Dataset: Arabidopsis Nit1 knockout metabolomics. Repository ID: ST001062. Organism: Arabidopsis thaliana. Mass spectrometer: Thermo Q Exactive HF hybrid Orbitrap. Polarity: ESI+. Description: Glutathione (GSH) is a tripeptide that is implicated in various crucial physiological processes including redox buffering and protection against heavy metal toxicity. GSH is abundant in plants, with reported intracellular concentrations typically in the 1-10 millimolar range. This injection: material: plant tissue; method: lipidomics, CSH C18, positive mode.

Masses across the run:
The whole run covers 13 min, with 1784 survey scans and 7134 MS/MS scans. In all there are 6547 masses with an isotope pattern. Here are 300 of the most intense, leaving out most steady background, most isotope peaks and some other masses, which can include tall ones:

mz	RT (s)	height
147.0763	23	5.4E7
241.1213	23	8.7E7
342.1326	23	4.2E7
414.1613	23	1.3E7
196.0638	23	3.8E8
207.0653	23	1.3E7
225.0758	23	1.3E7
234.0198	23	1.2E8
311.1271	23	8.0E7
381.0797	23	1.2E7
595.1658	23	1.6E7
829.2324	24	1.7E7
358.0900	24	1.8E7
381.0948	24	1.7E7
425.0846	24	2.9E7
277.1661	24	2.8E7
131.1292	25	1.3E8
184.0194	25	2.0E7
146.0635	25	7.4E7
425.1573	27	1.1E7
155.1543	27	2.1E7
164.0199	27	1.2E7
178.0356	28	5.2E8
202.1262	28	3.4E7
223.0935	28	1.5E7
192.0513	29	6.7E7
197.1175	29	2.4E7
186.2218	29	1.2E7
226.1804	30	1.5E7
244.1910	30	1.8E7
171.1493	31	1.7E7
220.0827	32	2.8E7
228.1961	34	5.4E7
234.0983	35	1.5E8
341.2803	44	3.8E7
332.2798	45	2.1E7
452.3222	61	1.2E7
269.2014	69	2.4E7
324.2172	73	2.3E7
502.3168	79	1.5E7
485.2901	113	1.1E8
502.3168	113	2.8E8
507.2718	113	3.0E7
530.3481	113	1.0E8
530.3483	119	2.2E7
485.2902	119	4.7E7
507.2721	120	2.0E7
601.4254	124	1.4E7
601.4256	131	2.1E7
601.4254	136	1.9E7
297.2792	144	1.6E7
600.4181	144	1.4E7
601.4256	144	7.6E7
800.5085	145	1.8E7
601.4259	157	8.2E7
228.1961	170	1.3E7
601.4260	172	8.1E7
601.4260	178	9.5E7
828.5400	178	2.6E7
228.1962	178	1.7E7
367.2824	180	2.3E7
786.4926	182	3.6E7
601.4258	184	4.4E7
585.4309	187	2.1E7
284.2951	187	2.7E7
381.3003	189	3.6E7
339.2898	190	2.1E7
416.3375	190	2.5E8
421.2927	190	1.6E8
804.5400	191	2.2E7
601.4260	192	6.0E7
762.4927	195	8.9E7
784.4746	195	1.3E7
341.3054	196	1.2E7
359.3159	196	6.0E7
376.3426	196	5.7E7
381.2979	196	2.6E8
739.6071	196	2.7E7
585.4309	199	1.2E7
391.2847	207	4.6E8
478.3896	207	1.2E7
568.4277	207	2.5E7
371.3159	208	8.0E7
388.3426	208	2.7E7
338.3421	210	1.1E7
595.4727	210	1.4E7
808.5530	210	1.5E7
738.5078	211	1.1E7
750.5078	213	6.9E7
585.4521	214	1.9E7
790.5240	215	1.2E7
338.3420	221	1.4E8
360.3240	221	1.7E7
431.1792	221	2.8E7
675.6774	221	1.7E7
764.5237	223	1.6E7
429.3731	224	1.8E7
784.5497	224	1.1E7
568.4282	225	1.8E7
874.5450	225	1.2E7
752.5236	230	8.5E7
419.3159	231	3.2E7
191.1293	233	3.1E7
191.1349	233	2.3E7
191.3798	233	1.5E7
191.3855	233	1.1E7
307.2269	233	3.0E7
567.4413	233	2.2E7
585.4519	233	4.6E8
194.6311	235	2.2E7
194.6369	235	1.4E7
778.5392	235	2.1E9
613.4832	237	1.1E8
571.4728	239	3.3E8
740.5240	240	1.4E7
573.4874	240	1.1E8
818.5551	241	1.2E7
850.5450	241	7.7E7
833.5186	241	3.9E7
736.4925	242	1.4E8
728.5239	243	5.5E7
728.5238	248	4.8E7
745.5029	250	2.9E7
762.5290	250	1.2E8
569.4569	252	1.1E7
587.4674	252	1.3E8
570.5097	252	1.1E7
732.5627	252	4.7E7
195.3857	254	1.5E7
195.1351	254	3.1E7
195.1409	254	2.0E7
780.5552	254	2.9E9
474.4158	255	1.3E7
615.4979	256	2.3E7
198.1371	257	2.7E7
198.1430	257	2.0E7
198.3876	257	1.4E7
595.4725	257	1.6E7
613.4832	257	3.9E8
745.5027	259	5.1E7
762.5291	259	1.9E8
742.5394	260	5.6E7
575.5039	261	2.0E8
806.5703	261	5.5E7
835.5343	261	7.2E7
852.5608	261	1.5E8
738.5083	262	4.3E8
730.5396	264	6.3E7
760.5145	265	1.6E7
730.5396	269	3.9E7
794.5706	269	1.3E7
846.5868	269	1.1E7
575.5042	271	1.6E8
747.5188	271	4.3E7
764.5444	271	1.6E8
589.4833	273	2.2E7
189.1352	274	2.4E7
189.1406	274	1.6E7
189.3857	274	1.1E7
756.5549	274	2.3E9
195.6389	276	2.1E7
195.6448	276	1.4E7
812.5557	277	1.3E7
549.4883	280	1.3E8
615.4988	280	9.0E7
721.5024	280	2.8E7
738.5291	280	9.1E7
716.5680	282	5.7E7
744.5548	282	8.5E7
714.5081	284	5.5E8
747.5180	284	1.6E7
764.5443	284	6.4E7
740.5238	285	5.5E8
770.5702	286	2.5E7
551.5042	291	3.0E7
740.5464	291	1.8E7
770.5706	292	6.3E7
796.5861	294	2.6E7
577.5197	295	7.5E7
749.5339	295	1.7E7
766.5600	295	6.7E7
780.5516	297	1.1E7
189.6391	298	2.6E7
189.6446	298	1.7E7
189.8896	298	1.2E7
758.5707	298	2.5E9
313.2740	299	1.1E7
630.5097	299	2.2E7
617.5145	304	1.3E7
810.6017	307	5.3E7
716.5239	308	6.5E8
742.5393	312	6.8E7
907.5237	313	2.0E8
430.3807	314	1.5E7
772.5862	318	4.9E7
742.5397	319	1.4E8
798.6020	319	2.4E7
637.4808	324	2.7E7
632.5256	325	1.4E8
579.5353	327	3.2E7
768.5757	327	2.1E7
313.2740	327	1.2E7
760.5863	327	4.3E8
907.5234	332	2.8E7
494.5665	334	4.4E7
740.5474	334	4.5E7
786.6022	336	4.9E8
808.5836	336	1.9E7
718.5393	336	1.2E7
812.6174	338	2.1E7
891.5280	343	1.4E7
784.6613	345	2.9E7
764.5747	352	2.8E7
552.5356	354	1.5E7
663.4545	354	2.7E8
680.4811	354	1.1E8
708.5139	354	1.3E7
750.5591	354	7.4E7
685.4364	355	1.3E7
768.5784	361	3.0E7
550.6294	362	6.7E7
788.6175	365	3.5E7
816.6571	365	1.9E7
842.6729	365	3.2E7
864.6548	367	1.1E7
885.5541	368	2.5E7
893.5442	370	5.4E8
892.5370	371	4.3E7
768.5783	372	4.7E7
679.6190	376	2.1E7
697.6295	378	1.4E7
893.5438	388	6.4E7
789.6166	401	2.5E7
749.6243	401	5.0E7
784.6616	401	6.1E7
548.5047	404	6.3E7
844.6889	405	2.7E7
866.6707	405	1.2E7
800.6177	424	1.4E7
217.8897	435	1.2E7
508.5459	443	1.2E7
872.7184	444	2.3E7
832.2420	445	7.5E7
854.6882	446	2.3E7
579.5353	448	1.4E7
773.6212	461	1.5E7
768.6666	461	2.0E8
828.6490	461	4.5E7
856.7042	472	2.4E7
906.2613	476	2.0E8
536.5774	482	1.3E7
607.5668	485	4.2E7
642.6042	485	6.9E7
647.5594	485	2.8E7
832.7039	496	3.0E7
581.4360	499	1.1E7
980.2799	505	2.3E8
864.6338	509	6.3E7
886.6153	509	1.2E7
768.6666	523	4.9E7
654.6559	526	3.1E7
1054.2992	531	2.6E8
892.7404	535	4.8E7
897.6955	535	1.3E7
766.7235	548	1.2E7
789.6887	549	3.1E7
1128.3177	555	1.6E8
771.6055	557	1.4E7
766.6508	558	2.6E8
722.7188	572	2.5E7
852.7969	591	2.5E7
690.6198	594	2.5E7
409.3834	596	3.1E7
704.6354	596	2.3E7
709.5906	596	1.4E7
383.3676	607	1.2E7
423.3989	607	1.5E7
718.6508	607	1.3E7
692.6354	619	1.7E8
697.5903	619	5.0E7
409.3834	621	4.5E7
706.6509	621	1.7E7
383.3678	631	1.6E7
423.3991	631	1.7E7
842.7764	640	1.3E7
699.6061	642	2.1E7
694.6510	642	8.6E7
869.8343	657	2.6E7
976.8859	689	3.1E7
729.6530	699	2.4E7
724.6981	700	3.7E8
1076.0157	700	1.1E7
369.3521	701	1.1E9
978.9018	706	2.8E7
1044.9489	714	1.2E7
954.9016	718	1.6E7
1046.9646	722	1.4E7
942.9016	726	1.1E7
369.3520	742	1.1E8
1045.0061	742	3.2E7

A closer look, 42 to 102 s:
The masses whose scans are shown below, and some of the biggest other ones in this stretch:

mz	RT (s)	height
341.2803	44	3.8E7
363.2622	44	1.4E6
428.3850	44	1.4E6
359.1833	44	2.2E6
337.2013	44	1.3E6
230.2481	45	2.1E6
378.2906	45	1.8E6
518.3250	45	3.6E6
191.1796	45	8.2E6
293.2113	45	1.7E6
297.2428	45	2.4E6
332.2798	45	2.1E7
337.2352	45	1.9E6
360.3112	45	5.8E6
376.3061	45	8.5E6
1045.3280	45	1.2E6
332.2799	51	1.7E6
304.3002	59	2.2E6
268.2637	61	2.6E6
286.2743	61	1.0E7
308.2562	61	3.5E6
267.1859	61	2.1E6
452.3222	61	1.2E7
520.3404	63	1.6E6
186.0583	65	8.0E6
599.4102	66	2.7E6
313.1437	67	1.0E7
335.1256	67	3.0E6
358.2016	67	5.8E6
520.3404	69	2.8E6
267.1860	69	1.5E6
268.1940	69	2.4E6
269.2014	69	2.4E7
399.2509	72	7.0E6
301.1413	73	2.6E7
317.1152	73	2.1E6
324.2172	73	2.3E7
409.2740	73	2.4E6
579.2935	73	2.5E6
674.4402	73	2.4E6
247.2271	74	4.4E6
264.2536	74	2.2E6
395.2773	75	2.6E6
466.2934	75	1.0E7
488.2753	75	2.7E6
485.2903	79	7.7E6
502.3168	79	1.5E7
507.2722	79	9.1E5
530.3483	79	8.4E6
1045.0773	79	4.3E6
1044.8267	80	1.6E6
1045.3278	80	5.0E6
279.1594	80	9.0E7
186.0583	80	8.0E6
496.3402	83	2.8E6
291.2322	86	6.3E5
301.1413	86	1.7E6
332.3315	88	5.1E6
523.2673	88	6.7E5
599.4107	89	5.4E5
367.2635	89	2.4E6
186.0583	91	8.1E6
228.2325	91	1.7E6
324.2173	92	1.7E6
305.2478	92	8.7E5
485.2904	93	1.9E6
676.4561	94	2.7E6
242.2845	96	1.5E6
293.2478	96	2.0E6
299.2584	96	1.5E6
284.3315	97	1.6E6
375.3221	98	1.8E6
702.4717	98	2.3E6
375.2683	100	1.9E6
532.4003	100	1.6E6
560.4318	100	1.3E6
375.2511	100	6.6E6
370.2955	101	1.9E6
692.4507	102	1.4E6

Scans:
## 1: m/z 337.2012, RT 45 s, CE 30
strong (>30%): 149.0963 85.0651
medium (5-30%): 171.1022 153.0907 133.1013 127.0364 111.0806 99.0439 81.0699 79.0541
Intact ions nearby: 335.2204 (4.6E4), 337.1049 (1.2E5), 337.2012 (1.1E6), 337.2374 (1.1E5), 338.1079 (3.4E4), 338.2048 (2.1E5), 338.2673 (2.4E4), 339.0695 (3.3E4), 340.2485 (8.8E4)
Likely formula C19H28O5 ([M+H]+, ion C19H29O5+). Estimated probability 0.89.
Fragment ions: 79.0541 C6H7+; 81.0699 C6H9+; 85.0651 C5H9O+; 99.0439 C5H7O2+; 111.0806 C7H11O+; 133.1013 C10H13+; 149.0963 C10H13O+; 153.0907 C9H13O2+; 171.1022 C9H15O3+

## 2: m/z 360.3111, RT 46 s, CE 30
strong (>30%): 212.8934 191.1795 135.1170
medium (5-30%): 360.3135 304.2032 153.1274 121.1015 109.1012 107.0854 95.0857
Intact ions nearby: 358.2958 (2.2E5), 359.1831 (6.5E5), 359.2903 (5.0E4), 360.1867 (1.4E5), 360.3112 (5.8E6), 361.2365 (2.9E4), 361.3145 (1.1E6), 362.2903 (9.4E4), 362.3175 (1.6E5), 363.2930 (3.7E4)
Ion formula probably C20H42NO4+. Estimated probability 0.58.
Fragment ions: 95.0857 C7H11+; 107.0854 C8H11+; 109.1012 C8H13+; 121.1015 C9H13+; 135.1170 C10H15+; 153.1274 C10H17O+; 191.1795 C14H23+; 360.3135 C20H42NO4+ precursor
Ranked candidates for C20H38O4 [M+NH4]+: 0.06 3-hexanoyloxytetradecanoic acid, CCCCCCCCCCCC(CC(=O)O)OC(=O)CCCCC; 0.04 8-hexanoyloxytetradecanoic acid, CCCCCCC(CCCCCCC(=O)O)OC(=O)CCCCC; 0.90 other

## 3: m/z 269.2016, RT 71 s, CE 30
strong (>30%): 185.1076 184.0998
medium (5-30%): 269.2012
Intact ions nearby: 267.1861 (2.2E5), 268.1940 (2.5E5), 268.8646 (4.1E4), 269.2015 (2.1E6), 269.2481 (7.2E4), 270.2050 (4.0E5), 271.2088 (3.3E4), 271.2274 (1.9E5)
[M+H]+ of C18H24N2, probably 6PPD, CC(C)CC(C)Nc1ccc(Nc2ccccc2)cc1. Estimated probability 0.72.
Fragment ions: 184.0998 C12H12N2+•; 185.1076 C12H13N2+ loss of C6H12; 269.2012 C18H25N2+ precursor
Ranked candidates for C18H24N2 [M+H]+: 0.72 6PPD, CC(C)CC(C)Nc1ccc(Nc2ccccc2)cc1; 0.20 N-(4-Methylpentan-2-yl)-N-phenylbenzene-1,4-diamine, CC(C)CC(C)N(c1ccccc1)c1ccc(N)cc1; 0.08 other

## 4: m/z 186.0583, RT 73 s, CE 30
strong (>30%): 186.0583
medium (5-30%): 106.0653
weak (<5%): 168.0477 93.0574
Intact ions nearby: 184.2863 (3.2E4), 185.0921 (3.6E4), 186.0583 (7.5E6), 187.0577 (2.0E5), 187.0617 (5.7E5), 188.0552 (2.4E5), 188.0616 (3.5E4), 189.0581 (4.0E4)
Ion formula probably C8H12NO2S+. This spectrum alone may not be enough to confirm it. Estimated probability 0.58.
Fragment ions: 93.0574 C6H7N+•; 106.0653 C7H8N+ loss of CH4O2S; 168.0477 C8H10NOS+ loss of H2O; 186.0583 C8H12NO2S+ precursor

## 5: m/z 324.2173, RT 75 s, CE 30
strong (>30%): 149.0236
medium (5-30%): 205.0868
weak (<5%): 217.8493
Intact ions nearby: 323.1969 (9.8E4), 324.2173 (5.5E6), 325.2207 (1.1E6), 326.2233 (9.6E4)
Likely formula C18H26O4 ([M+NH4]+, ion C18H30NO4+). Estimated probability 0.98.
Fragment ions: 149.0236 C8H5O3+
Ranked candidates for C18H26O4 [M+NH4]+: 0.12 1-O-butyl 2-O-hexyl benzene-1,2-dicarboxylate, CCCCCCOC(=O)c1ccccc1C(=O)OCCCC; 0.88 other

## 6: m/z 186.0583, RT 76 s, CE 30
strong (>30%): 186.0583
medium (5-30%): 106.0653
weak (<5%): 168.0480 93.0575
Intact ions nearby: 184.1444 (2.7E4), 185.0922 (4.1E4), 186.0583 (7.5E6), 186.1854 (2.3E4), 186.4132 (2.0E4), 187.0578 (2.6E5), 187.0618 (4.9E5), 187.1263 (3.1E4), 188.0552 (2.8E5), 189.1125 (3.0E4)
Ion formula probably C8H12NO2S+. This spectrum alone may not be enough to confirm it. Estimated probability 0.67.
Fragment ions: 93.0575 C6H7N+•; 106.0653 C7H8N+ loss of CH4O2S; 168.0480 C8H10NOS+ loss of H2O; 186.0583 C8H12NO2S+ precursor

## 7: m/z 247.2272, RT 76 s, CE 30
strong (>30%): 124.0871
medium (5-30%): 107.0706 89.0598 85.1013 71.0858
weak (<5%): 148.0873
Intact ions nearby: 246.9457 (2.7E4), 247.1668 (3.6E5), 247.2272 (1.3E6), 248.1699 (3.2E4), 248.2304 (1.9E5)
Composition C14H31O3+; not identified further. This scan alone may not settle the call.

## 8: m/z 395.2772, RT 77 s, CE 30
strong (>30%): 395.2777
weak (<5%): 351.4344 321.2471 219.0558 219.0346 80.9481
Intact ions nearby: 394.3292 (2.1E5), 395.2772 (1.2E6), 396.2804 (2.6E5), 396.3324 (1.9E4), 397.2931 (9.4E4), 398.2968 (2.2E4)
Composition C21H40NaO5+; not identified further. Another ion of the same compound would help confirm this.

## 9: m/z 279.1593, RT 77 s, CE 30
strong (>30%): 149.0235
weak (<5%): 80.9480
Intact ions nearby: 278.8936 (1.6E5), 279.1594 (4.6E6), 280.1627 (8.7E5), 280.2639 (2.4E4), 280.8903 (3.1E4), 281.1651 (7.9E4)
[M+H]+ of C16H22O4; a weak lead is Dibutyl phthalate, CCCCOC(=O)c1ccccc1C(=O)OCCCC or something close to it. Estimated probability 0.52.
Fragment ions: 149.0235 C8H5O3+
Ranked candidates for C16H22O4 [M+H]+: 0.46 Dibutyl phthalate, CCCCOC(=O)c1ccccc1C(=O)OCCCC; 0.04 Octyl hydrogen phthalate, CCCCCCCCOC(=O)c1ccccc1C(=O)O; 0.04 Diisobutyl phthalate, CC(C)COC(=O)c1ccccc1C(=O)OCC(C)C; 0.46 other

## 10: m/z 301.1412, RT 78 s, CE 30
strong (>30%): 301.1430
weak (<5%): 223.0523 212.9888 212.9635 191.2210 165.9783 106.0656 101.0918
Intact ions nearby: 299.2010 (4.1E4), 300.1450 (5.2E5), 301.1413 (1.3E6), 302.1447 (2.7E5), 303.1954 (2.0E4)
Composition C16H22NaO4+; not identified further. Another ion of the same compound would help confirm this.

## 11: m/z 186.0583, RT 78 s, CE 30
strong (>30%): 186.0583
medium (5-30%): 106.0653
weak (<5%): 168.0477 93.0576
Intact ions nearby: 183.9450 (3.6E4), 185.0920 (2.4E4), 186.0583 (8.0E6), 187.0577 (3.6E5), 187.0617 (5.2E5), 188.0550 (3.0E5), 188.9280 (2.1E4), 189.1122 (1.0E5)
Ion formula probably C8H12NO2S+. This spectrum alone may not be enough to confirm it. Estimated probability 0.71.
Fragment ions: 93.0576 C6H7N+•; 106.0653 C7H8N+ loss of CH4O2S; 168.0477 C8H10NOS+ loss of H2O; 186.0583 C8H12NO2S+ precursor

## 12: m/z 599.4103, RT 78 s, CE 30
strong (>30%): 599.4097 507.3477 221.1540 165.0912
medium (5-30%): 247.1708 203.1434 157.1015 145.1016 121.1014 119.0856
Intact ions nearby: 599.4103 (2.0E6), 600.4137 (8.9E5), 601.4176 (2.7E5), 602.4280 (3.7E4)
Ion formula probably C40H55O4+. Estimated probability 0.81.
Fragment ions: 119.0856 C9H11+; 121.1014 C9H13+; 145.1016 C11H13+; 157.1015 C12H13+; 165.0912 C10H13O2+; 203.1434 C14H19O+; 221.1540 C14H21O2+; 507.3477 C33H47O4+ loss of C7H8; 599.4097 C40H55O4+ precursor

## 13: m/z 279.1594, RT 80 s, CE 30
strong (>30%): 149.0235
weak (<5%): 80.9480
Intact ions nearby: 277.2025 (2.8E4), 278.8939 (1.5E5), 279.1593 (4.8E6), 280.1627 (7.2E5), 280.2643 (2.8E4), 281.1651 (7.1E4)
[M+H]+ of C16H22O4; a weak lead is Dibutyl phthalate, CCCCOC(=O)c1ccccc1C(=O)OCCCC or something close to it. Estimated probability 0.61. Class: Benzene and substituted derivatives.
Fragment ions: 149.0235 C8H5O3+
Ranked candidates for C16H22O4 [M+H]+: 0.41 Dibutyl phthalate, CCCCOC(=O)c1ccccc1C(=O)OCCCC; 0.04 Diisobutyl phthalate, CC(C)COC(=O)c1ccccc1C(=O)OCC(C)C; 0.03 Octyl hydrogen phthalate, CCCCCCCCOC(=O)c1ccccc1C(=O)O; 0.52 other

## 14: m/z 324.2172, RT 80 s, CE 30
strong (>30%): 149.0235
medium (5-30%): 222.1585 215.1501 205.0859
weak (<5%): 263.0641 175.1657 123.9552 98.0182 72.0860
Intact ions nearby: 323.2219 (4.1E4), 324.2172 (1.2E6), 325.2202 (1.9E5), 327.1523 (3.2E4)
Likely Dipentyl phthalate, CCCCCOC(=O)c1ccccc1C(=O)OCCCCC or a close isomer (C18H26O4, [M+NH4]+). This scan alone may not settle the call. Estimated probability 0.75.
Fragment ions: 149.0235 C8H5O3+
Ranked candidates for C18H26O4 [M+NH4]+: 0.20 Dipentyl phthalate, CCCCCOC(=O)c1ccccc1C(=O)OCCCCC; 0.08 1-O-butyl 2-O-hexyl benzene-1,2-dicarboxylate, CCCCCCOC(=O)c1ccccc1C(=O)OCCCC; 0.05 CCCCOC(=O)c1ccccc1C(=O)OCC(CC)CC; 0.04 CC(C)CCCOC(=O)c1ccccc1C(=O)OCC(C)C; 0.04 1-O-hexyl 2-O-(2-methylpropyl) benzene-1,2-dicarboxylate, CCCCCCOC(=O)c1ccccc1C(=O)OCC(C)C; 0.59 other

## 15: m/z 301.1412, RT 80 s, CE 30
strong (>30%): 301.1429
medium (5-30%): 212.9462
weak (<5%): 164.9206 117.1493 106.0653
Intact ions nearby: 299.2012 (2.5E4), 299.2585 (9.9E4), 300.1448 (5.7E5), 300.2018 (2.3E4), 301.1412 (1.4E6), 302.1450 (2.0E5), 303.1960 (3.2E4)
Composition C16H22NaO4+; not identified further. Another ion of the same compound would help confirm this.

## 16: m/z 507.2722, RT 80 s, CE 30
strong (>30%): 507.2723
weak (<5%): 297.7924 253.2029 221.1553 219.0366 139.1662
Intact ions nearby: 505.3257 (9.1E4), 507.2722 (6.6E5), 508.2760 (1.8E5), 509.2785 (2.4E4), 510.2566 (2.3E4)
Composition C29H40NaO6+; not identified further. Another ion of the same compound would help confirm this.

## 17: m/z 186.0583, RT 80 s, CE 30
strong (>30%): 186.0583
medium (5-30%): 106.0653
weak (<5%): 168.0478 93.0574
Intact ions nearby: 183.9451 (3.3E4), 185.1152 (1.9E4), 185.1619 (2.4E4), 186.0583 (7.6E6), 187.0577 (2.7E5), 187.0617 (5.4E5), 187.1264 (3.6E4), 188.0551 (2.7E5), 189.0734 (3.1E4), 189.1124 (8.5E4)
Ion formula probably C8H12NO2S+. This spectrum alone may not be enough to confirm it. Estimated probability 0.64.
Fragment ions: 93.0574 C6H7N+•; 106.0653 C7H8N+ loss of CH4O2S; 168.0478 C8H10NOS+ loss of H2O; 186.0583 C8H12NO2S+ precursor

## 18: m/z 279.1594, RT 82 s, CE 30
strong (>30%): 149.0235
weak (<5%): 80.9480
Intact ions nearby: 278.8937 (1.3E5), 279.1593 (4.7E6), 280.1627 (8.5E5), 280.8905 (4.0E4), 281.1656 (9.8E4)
[M+H]+ of C16H22O4; a weak lead is Dibutyl phthalate, CCCCOC(=O)c1ccccc1C(=O)OCCCC or something close to it. Estimated probability 0.61.
Fragment ions: 149.0235 C8H5O3+
Ranked candidates for C16H22O4 [M+H]+: 0.47 Dibutyl phthalate, CCCCOC(=O)c1ccccc1C(=O)OCCCC; 0.04 Diisobutyl phthalate, CC(C)COC(=O)c1ccccc1C(=O)OCC(C)C; 0.03 Octyl hydrogen phthalate, CCCCCCCCOC(=O)c1ccccc1C(=O)O; 0.46 other

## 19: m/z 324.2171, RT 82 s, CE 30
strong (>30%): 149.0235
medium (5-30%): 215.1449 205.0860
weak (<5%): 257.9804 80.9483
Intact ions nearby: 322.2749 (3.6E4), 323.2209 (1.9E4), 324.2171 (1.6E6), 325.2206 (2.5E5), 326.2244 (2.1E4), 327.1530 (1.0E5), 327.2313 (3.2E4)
Likely formula C18H26O4 ([M+NH4]+, ion C18H30NO4+). Estimated probability 0.97.
Fragment ions: 149.0235 C8H5O3+
Ranked candidates for C18H26O4 [M+NH4]+: 0.12 1-O-butyl 2-O-hexyl benzene-1,2-dicarboxylate, CCCCCCOC(=O)c1ccccc1C(=O)OCCCC; 0.88 other

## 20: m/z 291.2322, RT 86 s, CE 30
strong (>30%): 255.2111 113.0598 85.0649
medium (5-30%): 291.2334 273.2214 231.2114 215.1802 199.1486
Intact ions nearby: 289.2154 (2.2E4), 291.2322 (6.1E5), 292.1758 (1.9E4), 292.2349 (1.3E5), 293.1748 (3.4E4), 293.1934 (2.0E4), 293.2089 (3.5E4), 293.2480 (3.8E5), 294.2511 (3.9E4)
Likely formula C19H30O2 ([M+H]+, ion C19H31O2+). Estimated probability 0.74.
Fragment ions: 85.0649 C5H9O+; 113.0598 C6H9O2+; 215.1802 C16H23+ loss of C3H8O2; 231.2114 C17H27+ loss of C2H4O2; 255.2111 C19H27+ loss of 2 H2O; 273.2214 C19H29O+ loss of H2O; 291.2334 C19H31O2+ precursor

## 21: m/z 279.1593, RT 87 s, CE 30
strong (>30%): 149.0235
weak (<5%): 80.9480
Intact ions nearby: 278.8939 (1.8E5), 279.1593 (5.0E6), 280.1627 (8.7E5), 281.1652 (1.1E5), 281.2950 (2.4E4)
[M+H]+ of C16H22O4; a weak lead is Dibutyl phthalate, CCCCOC(=O)c1ccccc1C(=O)OCCCC or something close to it. Estimated probability 0.52. Class: Benzene and substituted derivatives.
Fragment ions: 149.0235 C8H5O3+
Ranked candidates for C16H22O4 [M+H]+: 0.41 Dibutyl phthalate, CCCCOC(=O)c1ccccc1C(=O)OCCCC; 0.59 other

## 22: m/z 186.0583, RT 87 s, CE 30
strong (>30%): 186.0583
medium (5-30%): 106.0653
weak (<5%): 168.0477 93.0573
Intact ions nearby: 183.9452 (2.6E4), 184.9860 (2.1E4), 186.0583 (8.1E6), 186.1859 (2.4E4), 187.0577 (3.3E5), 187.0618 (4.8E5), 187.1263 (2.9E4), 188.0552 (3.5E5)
Ion formula probably C8H12NO2S+. This spectrum alone may not be enough to confirm it. Estimated probability 0.56.
Fragment ions: 93.0573 C6H7N+•; 106.0653 C7H8N+ loss of CH4O2S; 168.0477 C8H10NOS+ loss of H2O; 186.0583 C8H12NO2S+ precursor

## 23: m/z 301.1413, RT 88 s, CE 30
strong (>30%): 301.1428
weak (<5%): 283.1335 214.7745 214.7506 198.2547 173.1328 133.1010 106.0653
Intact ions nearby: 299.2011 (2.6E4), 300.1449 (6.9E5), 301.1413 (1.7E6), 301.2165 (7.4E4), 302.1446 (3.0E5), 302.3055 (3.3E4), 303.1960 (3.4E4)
Composition C16H22NaO4+; not identified further. Another ion of the same compound would help confirm this.

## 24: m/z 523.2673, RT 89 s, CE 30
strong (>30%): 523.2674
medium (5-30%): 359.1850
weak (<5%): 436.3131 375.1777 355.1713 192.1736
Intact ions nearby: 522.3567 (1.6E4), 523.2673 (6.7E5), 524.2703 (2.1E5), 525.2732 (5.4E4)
Ion formula probably C29H40NaO7+. Estimated probability 0.77.
Fragment ions: 359.1850 C21H27O5+; 375.1777 C19H28NaO6+; 523.2674 C29H40NaO7+ precursor

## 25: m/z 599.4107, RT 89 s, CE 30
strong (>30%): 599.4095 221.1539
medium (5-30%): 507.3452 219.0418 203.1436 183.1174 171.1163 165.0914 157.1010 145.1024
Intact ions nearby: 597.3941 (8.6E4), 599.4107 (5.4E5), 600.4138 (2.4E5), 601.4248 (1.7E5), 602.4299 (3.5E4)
Ion formula probably C40H55O4+. Estimated probability 0.81.
Fragment ions: 157.1010 C12H13+; 165.0914 C10H13O2+; 171.1163 C13H15+; 183.1174 C14H15+; 203.1436 C14H19O+; 221.1539 C14H21O2+; 599.4095 C40H55O4+ precursor

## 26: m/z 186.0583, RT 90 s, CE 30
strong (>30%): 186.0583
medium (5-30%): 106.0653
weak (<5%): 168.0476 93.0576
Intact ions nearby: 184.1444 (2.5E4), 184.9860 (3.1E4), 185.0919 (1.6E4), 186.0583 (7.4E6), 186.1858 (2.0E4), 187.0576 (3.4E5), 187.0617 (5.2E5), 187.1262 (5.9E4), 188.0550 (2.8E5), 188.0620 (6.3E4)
Ion formula probably C8H12NO2S+. This spectrum alone may not be enough to confirm it. Estimated probability 0.67.
Fragment ions: 93.0576 C6H7N+•; 106.0653 C7H8N+ loss of CH4O2S; 168.0476 C8H10NOS+ loss of H2O; 186.0583 C8H12NO2S+ precursor

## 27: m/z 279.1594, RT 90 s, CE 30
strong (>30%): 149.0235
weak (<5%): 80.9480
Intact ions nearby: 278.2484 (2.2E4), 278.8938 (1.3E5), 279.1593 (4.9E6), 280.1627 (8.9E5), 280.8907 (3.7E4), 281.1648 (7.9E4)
[M+H]+ of C16H22O4; a weak lead is Dibutyl phthalate, CCCCOC(=O)c1ccccc1C(=O)OCCCC or something close to it. Estimated probability 0.61. Class: Benzene and substituted derivatives.
Fragment ions: 149.0235 C8H5O3+
Ranked candidates for C16H22O4 [M+H]+: 0.47 Dibutyl phthalate, CCCCOC(=O)c1ccccc1C(=O)OCCCC; 0.04 Octyl hydrogen phthalate, CCCCCCCCOC(=O)c1ccccc1C(=O)O; 0.04 Diisobutyl phthalate, CC(C)COC(=O)c1ccccc1C(=O)OCC(C)C; 0.45 other

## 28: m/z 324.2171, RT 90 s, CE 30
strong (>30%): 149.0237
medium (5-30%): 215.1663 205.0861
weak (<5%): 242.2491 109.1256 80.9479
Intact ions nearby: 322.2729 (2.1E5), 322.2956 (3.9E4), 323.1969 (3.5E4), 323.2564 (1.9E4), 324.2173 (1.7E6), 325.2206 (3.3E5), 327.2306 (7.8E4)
Likely formula C18H26O4 ([M+NH4]+, ion C18H30NO4+). Estimated probability 0.97.
Fragment ions: 149.0237 C8H5O3+; 215.1663 C15H21N+•
Ranked candidates for C18H26O4 [M+NH4]+: 0.12 1-O-butyl 2-O-hexyl benzene-1,2-dicarboxylate, CCCCCCOC(=O)c1ccccc1C(=O)OCCCC; 0.88 other

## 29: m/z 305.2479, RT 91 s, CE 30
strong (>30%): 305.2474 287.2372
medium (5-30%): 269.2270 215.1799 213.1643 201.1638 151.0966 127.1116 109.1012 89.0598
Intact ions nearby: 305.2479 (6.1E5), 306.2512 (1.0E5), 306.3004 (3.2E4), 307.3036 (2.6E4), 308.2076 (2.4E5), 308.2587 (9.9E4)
Likely formula C20H32O2 ([M+H]+, ion C20H33O2+). Estimated probability 0.85.
Fragment ions: 109.1012 C8H13+; 127.1116 C8H15O+; 201.1638 C15H21+; 215.1799 C16H23+ loss of C4H10O2; 269.2270 C20H29+ loss of 2 H2O; 287.2372 C20H31O+ loss of H2O; 305.2474 C20H33O2+ precursor
Ranked candidates for C20H32O2 [M+H]+: 0.08 C=C1CCC(C(C)CCC(=O)C(C)C)C(O)C2C(C)=CCC12; 0.04 C=C1CCC(=O)C(C)CCC2C1CC2(C)CCC(=O)C(C)C; 0.88 other

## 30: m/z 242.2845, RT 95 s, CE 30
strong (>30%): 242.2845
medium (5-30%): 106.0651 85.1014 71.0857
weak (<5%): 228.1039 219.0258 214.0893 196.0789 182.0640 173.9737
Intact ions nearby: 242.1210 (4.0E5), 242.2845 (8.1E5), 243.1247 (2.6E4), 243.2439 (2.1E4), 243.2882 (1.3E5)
Composition C16H36N+; not identified further. Estimated probability 1.00.
Fragment ions: 71.0857 C5H11+; 85.1014 C6H13+; 242.2845 C16H36N+ precursor

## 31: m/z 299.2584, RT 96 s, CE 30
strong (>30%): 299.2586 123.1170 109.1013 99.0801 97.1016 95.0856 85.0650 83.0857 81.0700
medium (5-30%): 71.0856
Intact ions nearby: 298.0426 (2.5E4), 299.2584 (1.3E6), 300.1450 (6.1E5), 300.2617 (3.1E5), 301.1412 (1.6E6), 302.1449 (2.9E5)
Composition C18H35O3+; not identified further. Estimated probability 1.00.
Fragment ions: 71.0856 C5H11+; 81.0700 C6H9+; 83.0857 C6H11+; 85.0650 C5H9O+; 95.0856 C7H11+; 97.1016 C7H13+; 99.0801 C6H11O+; 109.1013 C8H13+; 123.1170 C9H15+; 299.2586 C18H35O3+ precursor

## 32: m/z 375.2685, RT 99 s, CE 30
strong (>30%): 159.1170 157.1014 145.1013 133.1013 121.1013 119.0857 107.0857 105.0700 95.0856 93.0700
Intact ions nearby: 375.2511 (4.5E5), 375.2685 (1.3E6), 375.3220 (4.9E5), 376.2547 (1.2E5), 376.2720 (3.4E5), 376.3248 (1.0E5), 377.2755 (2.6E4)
Ion formula probably C27H35O+. Estimated probability 0.74.
Fragment ions: 93.0700 C7H9+; 95.0856 C7H11+; 105.0700 C8H9+; 107.0857 C8H11+; 119.0857 C9H11+; 121.1013 C9H13+; 133.1013 C10H13+; 145.1013 C11H13+; 157.1014 C12H13+; 159.1170 C12H15+

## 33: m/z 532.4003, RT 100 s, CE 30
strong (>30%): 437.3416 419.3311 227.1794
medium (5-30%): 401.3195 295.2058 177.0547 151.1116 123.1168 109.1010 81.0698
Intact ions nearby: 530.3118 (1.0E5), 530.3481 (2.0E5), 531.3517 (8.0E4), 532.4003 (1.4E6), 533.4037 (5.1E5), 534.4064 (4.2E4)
Composition C32H54NO5+; not identified further. Estimated probability 0.99.
Fragment ions: 81.0698 C6H9+; 109.1010 C8H13+; 123.1168 C9H15+; 151.1116 C10H15O+; 177.0547 C10H9O3+; 227.1794 C17H23+; 419.3311 C30H43O+; 437.3416 C30H45O2+

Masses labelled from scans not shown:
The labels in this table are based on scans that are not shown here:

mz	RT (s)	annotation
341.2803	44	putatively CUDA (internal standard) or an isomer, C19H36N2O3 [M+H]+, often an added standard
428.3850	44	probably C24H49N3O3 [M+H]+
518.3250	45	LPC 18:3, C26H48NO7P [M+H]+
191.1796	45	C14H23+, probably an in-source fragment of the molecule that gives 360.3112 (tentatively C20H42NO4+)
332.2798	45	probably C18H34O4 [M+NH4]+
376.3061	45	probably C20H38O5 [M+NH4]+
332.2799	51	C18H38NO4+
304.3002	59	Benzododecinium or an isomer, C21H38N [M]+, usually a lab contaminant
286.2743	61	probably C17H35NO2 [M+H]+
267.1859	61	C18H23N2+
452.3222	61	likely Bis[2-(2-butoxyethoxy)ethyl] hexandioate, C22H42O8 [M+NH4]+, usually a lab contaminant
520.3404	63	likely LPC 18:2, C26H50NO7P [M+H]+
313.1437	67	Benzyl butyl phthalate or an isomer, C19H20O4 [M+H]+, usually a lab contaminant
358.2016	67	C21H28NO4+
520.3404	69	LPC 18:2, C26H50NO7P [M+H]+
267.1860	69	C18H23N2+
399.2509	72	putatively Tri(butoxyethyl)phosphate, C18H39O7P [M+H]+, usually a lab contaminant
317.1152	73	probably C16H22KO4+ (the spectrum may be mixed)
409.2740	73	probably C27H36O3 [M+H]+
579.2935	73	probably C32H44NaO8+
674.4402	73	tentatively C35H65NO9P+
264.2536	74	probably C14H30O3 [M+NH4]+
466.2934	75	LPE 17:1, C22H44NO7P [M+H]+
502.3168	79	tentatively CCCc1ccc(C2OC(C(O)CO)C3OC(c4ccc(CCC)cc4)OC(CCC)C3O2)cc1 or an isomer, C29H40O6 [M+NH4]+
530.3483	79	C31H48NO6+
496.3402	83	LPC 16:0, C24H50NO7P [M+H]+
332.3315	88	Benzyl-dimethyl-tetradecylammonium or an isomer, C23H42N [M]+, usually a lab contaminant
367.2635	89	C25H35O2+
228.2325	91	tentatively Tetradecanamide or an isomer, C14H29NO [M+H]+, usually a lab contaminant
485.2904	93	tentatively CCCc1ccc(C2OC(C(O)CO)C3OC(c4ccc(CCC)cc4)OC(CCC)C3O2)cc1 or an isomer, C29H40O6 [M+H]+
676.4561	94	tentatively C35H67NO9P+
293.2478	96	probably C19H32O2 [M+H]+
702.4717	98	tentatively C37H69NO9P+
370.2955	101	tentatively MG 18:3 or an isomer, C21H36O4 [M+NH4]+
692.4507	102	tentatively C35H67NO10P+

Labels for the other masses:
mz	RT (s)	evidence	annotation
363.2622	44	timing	probably [M+Na]+ of the molecule that gives 341.2803 (putatively CUDA (internal standard) or an isomer), often an added standard
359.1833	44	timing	probably [M+Na]+ of the molecule that gives 337.2013 (C19H28O5)
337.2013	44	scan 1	probably C19H28O5 [M+H]+
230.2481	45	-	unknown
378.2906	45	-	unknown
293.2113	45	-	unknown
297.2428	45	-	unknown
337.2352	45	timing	probably [M+Na]+ of the molecule that gives 332.2798 (C18H34O4)
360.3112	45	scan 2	tentatively C20H42NO4+
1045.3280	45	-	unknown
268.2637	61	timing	probably [M+H-H2O]+ of the molecule that gives 286.2743 (C17H35NO2)
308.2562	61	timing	probably [M+Na]+ of the molecule that gives 286.2743 (C17H35NO2)
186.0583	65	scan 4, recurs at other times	tentatively C8H12NO2S+ (perhaps background, or a peak's tail)
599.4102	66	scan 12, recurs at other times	tentatively C40H55O4+ (perhaps background, or a peak's tail)
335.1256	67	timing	probably [M+Na]+ of the molecule that gives 313.1437 (Benzyl butyl phthalate or an isomer), usually a lab contaminant
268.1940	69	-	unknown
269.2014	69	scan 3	likely 6PPD, C18H24N2 [M+H]+, usually a lab contaminant
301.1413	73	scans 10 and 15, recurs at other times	probably C16H22NaO4+ (perhaps background, or a peak's tail)
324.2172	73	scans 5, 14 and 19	likely Dipentyl phthalate or an isomer, C18H26O4 [M+NH4]+, usually a lab contaminant
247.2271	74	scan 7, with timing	probably [M+H]+ of the molecule that gives 264.2536 (C14H30O3)
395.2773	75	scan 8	probably C21H40NaO5+
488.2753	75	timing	probably [M+Na]+ of the molecule that gives 466.2934 (LPE 17:1)
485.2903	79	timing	probably [M+H]+ of the molecule that gives 502.3168 (C29H40O6)
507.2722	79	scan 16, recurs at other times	probably C29H40NaO6+ (perhaps background, or a peak's tail)
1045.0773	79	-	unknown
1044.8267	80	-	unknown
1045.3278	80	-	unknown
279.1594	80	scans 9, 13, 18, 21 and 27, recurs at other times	tentatively Dibutyl phthalate or an isomer, C16H22O4 [M+H]+, usually a lab contaminant (perhaps background, or a peak's tail)
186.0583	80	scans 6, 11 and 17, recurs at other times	tentatively C8H12NO2S+ (perhaps background, or a peak's tail)
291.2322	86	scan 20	probably C19H30O2 [M+H]+
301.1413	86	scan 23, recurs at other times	probably C16H22NaO4+ (perhaps background, or a peak's tail)
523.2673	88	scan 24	tentatively C29H40NaO7+
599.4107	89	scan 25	tentatively C40H55O4+
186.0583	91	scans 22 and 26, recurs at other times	tentatively C8H12NO2S+ (perhaps background, or a peak's tail)
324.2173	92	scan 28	probably C18H26O4 [M+NH4]+
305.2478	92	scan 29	probably C20H32O2 [M+H]+
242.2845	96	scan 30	C16H36N+
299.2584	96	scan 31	C18H35O3+
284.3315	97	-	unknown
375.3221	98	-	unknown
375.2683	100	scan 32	tentatively C27H35O+
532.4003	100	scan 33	C32H54NO5+
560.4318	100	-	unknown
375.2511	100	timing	probably [M+Na]+ of the molecule that gives 370.2955 (tentatively MG 18:3 or an isomer)

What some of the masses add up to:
- At 44 s, 2 masses probably come from one molecule, putatively CUDA (internal standard) or an isomer (C19H36N2O3), often an added standard: 341.2803 [M+H]+ and 363.2622 [M+Na]+.
- At 44 s, 2 masses probably come from one molecule, C19H28O5: 337.2013 [M+H]+ and 359.1833 [M+Na]+.
- At 45 s, 2 masses probably come from one molecule, C18H34O4: 332.2798 [M+NH4]+ and 337.2352 [M+Na]+.
- At 61 s, 3 masses probably come from one molecule, C17H35NO2: 286.2743 [M+H]+, 308.2562 [M+Na]+ and 268.2637 [M+H-H2O]+.
- At 67 s, 2 masses probably come from one molecule, Benzyl butyl phthalate or an isomer (C19H20O4), usually a lab contaminant: 313.1437 [M+H]+ and 335.1256 [M+Na]+.
- At 74 s, 2 masses probably come from one molecule, C14H30O3: 264.2536 [M+NH4]+ and 247.2271 [M+H]+.
- At 75 s, 2 masses probably come from one molecule, LPE 17:1 (C22H44NO7P): 466.2934 [M+H]+ and 488.2753 [M+Na]+.
- At 79 s, 2 masses probably come from one molecule, tentatively CCCc1ccc(C2OC(C(O)CO)C3OC(c4ccc(CCC)cc4)OC(CCC)C3O2)cc1 or an isomer (C29H40O6): 502.3168 [M+NH4]+ and 485.2903 [M+H]+.
- At 101 s, 2 masses probably come from one molecule, tentatively MG 18:3 or an isomer (C21H36O4): 370.2955 [M+NH4]+ and 375.2511 [M+Na]+.